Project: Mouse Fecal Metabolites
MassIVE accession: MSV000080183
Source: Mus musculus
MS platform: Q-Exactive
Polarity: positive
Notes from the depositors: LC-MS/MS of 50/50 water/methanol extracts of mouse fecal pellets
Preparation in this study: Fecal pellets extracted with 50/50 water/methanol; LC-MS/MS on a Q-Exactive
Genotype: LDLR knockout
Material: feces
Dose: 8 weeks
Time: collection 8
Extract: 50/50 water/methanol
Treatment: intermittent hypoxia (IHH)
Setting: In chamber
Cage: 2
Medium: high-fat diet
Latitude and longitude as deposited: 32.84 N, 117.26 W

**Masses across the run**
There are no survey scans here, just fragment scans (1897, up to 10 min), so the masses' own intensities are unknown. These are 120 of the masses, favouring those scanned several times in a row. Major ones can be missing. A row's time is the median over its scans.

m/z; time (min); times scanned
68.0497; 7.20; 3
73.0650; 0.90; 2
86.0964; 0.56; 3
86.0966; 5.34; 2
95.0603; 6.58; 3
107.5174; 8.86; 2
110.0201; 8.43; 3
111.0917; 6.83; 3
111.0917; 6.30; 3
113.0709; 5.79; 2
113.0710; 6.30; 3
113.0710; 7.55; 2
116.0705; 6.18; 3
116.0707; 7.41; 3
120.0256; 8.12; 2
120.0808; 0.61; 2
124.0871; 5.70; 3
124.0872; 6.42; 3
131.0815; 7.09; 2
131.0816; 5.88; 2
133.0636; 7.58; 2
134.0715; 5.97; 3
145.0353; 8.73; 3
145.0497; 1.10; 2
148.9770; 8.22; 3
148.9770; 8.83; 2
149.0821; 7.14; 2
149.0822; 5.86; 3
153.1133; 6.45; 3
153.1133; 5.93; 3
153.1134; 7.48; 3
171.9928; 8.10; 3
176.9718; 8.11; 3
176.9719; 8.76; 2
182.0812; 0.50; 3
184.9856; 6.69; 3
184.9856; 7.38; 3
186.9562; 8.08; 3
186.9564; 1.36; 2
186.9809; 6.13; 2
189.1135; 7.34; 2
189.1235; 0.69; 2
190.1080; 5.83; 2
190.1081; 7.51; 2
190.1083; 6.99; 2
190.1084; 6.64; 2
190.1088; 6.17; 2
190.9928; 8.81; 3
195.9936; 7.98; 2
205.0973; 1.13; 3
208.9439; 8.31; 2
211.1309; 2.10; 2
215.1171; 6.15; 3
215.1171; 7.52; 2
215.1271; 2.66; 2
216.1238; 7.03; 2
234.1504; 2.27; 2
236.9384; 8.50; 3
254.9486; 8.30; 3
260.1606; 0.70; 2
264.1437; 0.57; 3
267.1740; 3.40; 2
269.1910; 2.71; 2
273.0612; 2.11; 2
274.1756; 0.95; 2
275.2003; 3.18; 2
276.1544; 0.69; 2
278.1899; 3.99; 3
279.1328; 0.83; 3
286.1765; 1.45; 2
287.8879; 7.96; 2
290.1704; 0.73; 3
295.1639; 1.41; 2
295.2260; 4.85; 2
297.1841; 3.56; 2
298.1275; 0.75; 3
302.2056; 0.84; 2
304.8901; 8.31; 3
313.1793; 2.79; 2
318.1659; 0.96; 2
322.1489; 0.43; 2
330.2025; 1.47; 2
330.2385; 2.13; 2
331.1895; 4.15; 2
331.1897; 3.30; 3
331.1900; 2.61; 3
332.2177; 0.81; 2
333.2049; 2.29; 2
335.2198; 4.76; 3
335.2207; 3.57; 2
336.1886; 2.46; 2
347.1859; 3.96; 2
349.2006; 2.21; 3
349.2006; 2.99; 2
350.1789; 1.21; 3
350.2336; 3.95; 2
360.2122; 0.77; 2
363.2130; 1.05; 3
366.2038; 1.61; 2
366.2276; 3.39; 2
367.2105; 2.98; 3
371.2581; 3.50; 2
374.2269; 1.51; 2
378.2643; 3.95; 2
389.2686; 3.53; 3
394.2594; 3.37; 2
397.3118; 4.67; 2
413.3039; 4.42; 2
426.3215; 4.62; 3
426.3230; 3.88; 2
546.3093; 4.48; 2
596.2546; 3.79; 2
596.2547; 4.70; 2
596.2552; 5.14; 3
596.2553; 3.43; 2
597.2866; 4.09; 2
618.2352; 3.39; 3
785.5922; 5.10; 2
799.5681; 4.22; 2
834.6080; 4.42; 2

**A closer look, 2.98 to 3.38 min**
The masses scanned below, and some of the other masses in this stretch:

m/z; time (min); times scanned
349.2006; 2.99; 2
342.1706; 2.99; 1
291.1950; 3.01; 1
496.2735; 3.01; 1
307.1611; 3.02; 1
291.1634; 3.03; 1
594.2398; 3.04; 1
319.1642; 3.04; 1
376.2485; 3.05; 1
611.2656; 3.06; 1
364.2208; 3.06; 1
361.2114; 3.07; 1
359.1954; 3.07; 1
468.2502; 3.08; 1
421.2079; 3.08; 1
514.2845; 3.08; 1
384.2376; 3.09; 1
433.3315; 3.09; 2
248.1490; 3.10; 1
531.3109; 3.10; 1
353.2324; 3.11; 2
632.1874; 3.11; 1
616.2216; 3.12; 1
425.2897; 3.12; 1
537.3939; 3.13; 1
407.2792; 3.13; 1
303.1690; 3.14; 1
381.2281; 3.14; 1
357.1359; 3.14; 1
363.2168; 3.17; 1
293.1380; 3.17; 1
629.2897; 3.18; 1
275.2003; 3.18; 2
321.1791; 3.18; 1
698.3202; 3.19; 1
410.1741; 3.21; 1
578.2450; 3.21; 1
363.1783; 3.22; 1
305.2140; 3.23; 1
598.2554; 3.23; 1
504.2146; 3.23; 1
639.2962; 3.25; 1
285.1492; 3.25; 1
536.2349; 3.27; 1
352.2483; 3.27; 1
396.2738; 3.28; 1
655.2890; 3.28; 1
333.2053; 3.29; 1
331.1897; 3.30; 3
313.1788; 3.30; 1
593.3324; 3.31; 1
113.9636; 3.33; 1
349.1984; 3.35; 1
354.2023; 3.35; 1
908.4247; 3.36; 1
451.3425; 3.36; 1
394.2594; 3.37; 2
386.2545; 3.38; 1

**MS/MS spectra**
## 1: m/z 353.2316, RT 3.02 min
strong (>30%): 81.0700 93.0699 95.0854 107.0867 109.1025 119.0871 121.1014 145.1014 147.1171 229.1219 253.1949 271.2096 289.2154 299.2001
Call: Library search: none. No formula scored well. Losses from the precursor: 3 H2O to 299.2001, CH2O2 + H2O to 289.2154. Small ions: 147.1171 C11H15+, 145.1014 C11H13+, 121.1014 C9H13+, 95.0854 C7H11+, 81.0700 C6H9+.

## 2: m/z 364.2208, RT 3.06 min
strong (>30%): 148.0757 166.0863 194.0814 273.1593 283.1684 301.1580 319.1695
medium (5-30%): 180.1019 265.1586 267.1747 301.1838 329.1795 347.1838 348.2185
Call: Tentative composition C19H30N3O4+. A better scan would help confirm this.

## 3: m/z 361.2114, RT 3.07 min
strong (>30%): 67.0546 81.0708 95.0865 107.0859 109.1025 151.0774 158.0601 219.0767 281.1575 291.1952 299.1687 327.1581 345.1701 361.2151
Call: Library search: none. No formula scored well. Small ions: 107.0859 C8H11+, 95.0865 C7H11+, 81.0708 C6H9+, 67.0546 C5H7+.

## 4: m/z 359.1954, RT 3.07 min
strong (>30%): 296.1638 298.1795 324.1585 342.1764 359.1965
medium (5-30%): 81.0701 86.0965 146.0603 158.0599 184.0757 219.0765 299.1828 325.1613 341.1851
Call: Assigned ions: 324.1585 C20H22NO3+, 298.1795 C19H24NO2+, 296.1638 C19H22NO2+, 219.0765 C11H11N2O3+. Likely formula C20H26N2O4 ([M+H]+, ion C20H27N2O4+).

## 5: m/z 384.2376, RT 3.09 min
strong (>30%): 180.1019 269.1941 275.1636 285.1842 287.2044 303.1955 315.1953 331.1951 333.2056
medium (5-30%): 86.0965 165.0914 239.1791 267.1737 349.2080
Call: Assigned ions: 303.1955 C19H27O3+, 285.1842 C19H25O2+. Composition C20H34NO6+; not identified further.

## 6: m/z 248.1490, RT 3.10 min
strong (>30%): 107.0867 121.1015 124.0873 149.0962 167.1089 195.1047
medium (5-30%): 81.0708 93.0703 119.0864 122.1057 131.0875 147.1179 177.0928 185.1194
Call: Fragments: 149.0962 C10H13O+, 121.1015 C9H13+, 107.0867 C8H11+. Likely formula C11H18O5 ([M+NH4]+, ion C11H22NO5+).

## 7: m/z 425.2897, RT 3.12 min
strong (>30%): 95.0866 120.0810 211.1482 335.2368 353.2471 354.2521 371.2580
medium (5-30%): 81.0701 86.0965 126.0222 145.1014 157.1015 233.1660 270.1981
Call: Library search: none. No formula scored well. Losses from the precursor: 3 H2O to 371.2580. Small ions: 157.1015 C12H13+, 145.1014 C11H13+, 120.0810 C8H10N+, 95.0866 C7H11+, 86.0965 C5H12N+.

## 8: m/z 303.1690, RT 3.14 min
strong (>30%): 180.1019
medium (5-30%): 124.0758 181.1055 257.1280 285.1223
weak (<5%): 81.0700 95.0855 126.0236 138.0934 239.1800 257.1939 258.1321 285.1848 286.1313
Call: Tentative composition C17H23N2O3+. A better scan would help confirm this.

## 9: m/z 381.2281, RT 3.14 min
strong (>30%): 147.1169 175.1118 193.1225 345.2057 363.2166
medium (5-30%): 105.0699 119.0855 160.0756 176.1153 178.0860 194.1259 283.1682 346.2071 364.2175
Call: Fragments: 193.1225 C12H17O2+, 175.1118 C12H15O+. Likely formula C21H32O6 ([M+H]+, ion C21H33O6+).

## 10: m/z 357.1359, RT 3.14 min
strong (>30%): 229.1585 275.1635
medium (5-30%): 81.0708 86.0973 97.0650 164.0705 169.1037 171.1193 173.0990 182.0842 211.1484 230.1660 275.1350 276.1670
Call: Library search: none. No formula scored well. Small ions: 86.0973 C5H12N+, 81.0708 C6H9+.

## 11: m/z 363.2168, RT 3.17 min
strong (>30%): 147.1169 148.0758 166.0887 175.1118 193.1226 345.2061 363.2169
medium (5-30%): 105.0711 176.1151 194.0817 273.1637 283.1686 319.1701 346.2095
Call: Comes out with scan 9, and the two masses fit one molecule, C21H32O6, as [M+H]+ there and [M+H-H2O]+ here. So this ion is probably C21H31O5+.

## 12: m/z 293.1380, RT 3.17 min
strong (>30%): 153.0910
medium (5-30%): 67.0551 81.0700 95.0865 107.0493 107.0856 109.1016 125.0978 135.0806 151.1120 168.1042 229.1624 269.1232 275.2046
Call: Assigned product ions: 153.0910 C9H13O2+, 151.1120 C10H15O+, 135.0806 C9H11O+, 107.0856 C8H11+, 107.0493 C7H7O+, 81.0700 C6H9+. Likely formula C16H20O5 ([M+H]+, ion C16H21O5+).

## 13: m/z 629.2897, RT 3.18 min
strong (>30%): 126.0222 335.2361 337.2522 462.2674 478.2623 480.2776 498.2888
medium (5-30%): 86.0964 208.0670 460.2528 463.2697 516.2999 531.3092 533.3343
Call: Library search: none. No formula scored well. Small ions: 86.0964 C5H12N+.

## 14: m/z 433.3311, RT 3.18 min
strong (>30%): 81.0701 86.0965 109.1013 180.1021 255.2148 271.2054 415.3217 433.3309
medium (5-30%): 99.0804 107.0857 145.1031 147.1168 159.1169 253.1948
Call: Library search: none. No formula scored well. Losses from the precursor: H2O to 415.3217. Small ions: 159.1169 C12H15+, 147.1168 C11H15+, 109.1013 C8H13+, 86.0965 C5H12N+, 81.0701 C6H9+.

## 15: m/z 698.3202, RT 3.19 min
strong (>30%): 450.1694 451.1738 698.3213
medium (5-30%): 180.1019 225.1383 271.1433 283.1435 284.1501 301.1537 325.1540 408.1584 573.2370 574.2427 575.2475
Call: Peaks explained: 574.2427 C33H36NO8+, 573.2370 C28H37N4O7S+, 180.1019 C10H14NO2+. Likely formula C35H47N5O8S ([M+H]+, ion C35H48N5O8S+). Class: Tetrapyrroles and derivatives.

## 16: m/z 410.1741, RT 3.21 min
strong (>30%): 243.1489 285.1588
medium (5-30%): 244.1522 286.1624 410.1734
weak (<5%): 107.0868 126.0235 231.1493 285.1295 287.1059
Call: Assigned ions: 285.1588 C17H21N2O2+, 243.1489 C15H19N2O+. Tentative composition C19H28N3O5S+.

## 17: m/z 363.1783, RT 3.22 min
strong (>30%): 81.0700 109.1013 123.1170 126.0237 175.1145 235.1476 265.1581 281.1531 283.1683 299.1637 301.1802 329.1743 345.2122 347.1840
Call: Assigned ions: 301.1802 C19H25O3+, 299.1637 C19H23O3+, 283.1683 C19H23O2+, 281.1531 C19H21O2+, 265.1581 C19H21O+, 109.1013 C8H13+. Likely formula C20H26O6 ([M+H]+, ion C20H27O6+).

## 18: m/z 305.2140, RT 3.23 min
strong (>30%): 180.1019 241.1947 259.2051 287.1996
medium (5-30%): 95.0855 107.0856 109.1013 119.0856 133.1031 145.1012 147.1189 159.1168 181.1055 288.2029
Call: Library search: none. No formula scored well. Small ions: 95.0855 C7H11+.

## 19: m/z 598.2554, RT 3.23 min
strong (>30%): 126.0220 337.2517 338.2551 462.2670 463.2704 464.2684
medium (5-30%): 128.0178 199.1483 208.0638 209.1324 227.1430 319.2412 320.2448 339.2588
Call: Likely formula C26H45NO10S2 ([M+H]+, ion C26H46NO10S2+). The selected precursor is its M+2 isotope peak.

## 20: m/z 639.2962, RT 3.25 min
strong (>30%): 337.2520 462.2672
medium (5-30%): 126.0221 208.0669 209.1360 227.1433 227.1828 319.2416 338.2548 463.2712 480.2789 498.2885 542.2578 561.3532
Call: Peaks explained: 227.1433 C16H19O+, 209.1360 C13H21S+, 126.0221 C2H8NO3S+. Tentative composition C28H51N2O10S2+.
Ranked candidates for C28H50N2O10S2 [M+H]+:
- CC(CCC(=O)NCCS(=O)(=O)O)C1CCC2C3C(O)CC4CC(OS(=O)(=O)OCCN)CCC4(C)C3CC(O)C12C (in silico), p=10%
- other, p=90%

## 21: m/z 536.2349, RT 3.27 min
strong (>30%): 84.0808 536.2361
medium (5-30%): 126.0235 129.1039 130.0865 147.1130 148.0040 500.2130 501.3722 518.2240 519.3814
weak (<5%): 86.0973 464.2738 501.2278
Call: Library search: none. Candidate ion formulas, none certain: C27H33F3N3O5+ 0.18. Losses from the precursor: H2O to 518.2240, 2 H2O to 500.2130. Small ions: 86.0973 C5H12N+, 84.0808 C5H10N+.

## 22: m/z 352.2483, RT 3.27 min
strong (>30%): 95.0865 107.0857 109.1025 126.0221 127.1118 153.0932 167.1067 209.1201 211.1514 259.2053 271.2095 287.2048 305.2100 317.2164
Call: Composition C20H34NO4+; not identified further. A better scan would help confirm this. Much of the strong signal is not assigned to this ion.

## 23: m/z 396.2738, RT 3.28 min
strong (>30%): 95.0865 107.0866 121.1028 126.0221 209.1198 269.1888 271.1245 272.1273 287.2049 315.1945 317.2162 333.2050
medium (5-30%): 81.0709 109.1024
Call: Fragments: 333.2050 C20H29O4+, 315.1945 C20H27O3+. Tentative composition C22H38NO5+. Much of the strong signal is not assigned to this ion.

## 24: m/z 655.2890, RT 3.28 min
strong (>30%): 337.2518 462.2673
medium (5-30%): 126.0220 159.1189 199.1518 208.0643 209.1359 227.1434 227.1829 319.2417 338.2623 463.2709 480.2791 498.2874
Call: Assigned ions: 498.2874 C26H44NO6S+, 227.1829 C14H27S+, 227.1434 C16H19O+, 209.1359 C13H21S+, 208.0643 C7H14NO4S+, 126.0220 C2H8NO3S+. Likely formula C28H47NO11S2 ([M+NH4]+, ion C28H51N2O11S2+).

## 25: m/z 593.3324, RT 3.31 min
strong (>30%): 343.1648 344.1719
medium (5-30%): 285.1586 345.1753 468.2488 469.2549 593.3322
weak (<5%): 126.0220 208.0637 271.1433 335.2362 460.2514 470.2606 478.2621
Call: Fragments: 468.2488 C26H34N3O5+, 343.1648 C19H23N2O4+, 285.1586 C17H21N2O2+. Likely formula C33H44N4O6 ([M+H]+, ion C33H45N4O6+). Class: Tetrapyrroles and derivatives.
Ranked candidates for C33H44N4O6 [M+H]+:
- CCC1=C(C)C(Cc2[nH]c(C=C3N=C(CC4NC(=O)C(C)C4CC)C(C)=C3CCC(=O)O)c(CCC(=O)O)c2C)NC1=O (in silico), p=16%
- other, p=84%

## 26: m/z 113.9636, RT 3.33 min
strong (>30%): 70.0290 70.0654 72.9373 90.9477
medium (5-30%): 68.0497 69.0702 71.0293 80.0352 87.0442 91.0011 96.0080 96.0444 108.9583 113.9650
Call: Likely iron adduct ion: FeC2H4NO+.

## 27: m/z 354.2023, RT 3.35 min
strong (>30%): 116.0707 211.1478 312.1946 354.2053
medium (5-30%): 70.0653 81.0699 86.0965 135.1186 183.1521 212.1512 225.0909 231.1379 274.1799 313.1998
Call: Assigned product ions: 211.1478 C16H19+, 116.0707 C5H10NO2+, 86.0965 C5H12N+. Likely formula C17H27N3O5 ([M+H]+, ion C17H28N3O5+).

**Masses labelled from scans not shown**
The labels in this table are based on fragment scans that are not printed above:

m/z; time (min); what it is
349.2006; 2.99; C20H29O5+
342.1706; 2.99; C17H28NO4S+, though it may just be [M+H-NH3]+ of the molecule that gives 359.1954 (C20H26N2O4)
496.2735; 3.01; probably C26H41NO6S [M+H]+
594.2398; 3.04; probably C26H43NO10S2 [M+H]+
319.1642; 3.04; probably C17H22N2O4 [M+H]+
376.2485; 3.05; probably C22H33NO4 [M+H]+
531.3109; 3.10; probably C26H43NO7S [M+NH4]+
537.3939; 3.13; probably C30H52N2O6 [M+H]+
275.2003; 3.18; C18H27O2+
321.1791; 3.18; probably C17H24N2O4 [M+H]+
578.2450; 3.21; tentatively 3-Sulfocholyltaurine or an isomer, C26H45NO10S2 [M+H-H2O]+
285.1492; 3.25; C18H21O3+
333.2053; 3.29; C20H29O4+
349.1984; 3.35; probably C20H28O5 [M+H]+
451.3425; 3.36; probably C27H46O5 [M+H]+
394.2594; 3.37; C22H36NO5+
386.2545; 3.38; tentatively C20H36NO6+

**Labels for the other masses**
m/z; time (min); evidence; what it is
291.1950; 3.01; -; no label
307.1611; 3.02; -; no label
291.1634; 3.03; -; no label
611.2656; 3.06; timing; probably [M+NH4]+ of the molecule that gives 594.2398 (C26H43NO10S2)
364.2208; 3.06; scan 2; tentatively C19H30N3O4+
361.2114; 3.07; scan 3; no label
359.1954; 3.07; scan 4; probably C20H26N2O4 [M+H]+
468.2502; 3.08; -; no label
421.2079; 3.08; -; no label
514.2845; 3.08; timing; probably [M+H]+ of the molecule that gives 531.3109 (C26H43NO7S)
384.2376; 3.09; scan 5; probably C20H34NO6+
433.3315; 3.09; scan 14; no label
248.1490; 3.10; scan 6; probably C11H18O5 [M+NH4]+
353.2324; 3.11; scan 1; no label
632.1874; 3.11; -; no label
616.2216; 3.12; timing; probably [M+Na]+ of the molecule that gives 594.2398 (C26H43NO10S2)
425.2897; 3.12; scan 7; no label
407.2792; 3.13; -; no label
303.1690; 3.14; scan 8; tentatively C17H23N2O3+
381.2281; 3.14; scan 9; probably C21H32O6 [M+H]+
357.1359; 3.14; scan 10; no label
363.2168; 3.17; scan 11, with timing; probably [M+H-H2O]+ of the molecule that gives 381.2281 (C21H32O6)
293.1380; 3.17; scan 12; probably C16H20O5 [M+H]+
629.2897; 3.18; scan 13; no label
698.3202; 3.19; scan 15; probably C35H47N5O8S [M+H]+
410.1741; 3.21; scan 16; tentatively C19H28N3O5S+
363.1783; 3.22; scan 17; probably C20H26O6 [M+H]+
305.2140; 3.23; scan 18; no label
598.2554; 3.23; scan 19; perhaps an isotope peak of C26H46NO10S2+
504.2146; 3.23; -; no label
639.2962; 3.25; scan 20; tentatively C28H51N2O10S2+
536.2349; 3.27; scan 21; no label
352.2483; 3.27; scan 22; probably C20H34NO4+ (the spectrum may be mixed)
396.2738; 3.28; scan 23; tentatively C22H38NO5+ (the spectrum may be mixed)
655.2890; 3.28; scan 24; probably C28H47NO11S2 [M+NH4]+
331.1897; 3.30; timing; probably [M+H-H2O]+ of the molecule that gives 349.1984 (C20H28O5)
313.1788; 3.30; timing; probably [M+H-2H2O]+ of the molecule that gives 349.1984 (C20H28O5)
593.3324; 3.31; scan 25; probably C33H44N4O6 [M+H]+
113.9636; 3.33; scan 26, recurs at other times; probably an iron adduct ion (perhaps background, or a peak's tail)
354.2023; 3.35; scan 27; probably C17H27N3O5 [M+H]+
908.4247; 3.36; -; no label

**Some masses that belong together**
- At 3.04 min, 3 masses probably come from one molecule, C26H43NO10S2: 594.2398 [M+H]+, 616.2216 [M+Na]+ and 611.2656 [M+NH4]+.
- At 3.10 min, 2 masses probably come from one molecule, C26H43NO7S: 531.3109 [M+NH4]+ and 514.2845 [M+H]+.
- At 3.14 min, 2 masses probably come from one molecule, C21H32O6: 381.2281 [M+H]+ and 363.2168 [M+H-H2O]+.
- At 3.35 min, 3 masses probably come from one molecule, C20H28O5: 349.1984 [M+H]+, 331.1897 [M+H-H2O]+ and 313.1788 [M+H-2H2O]+.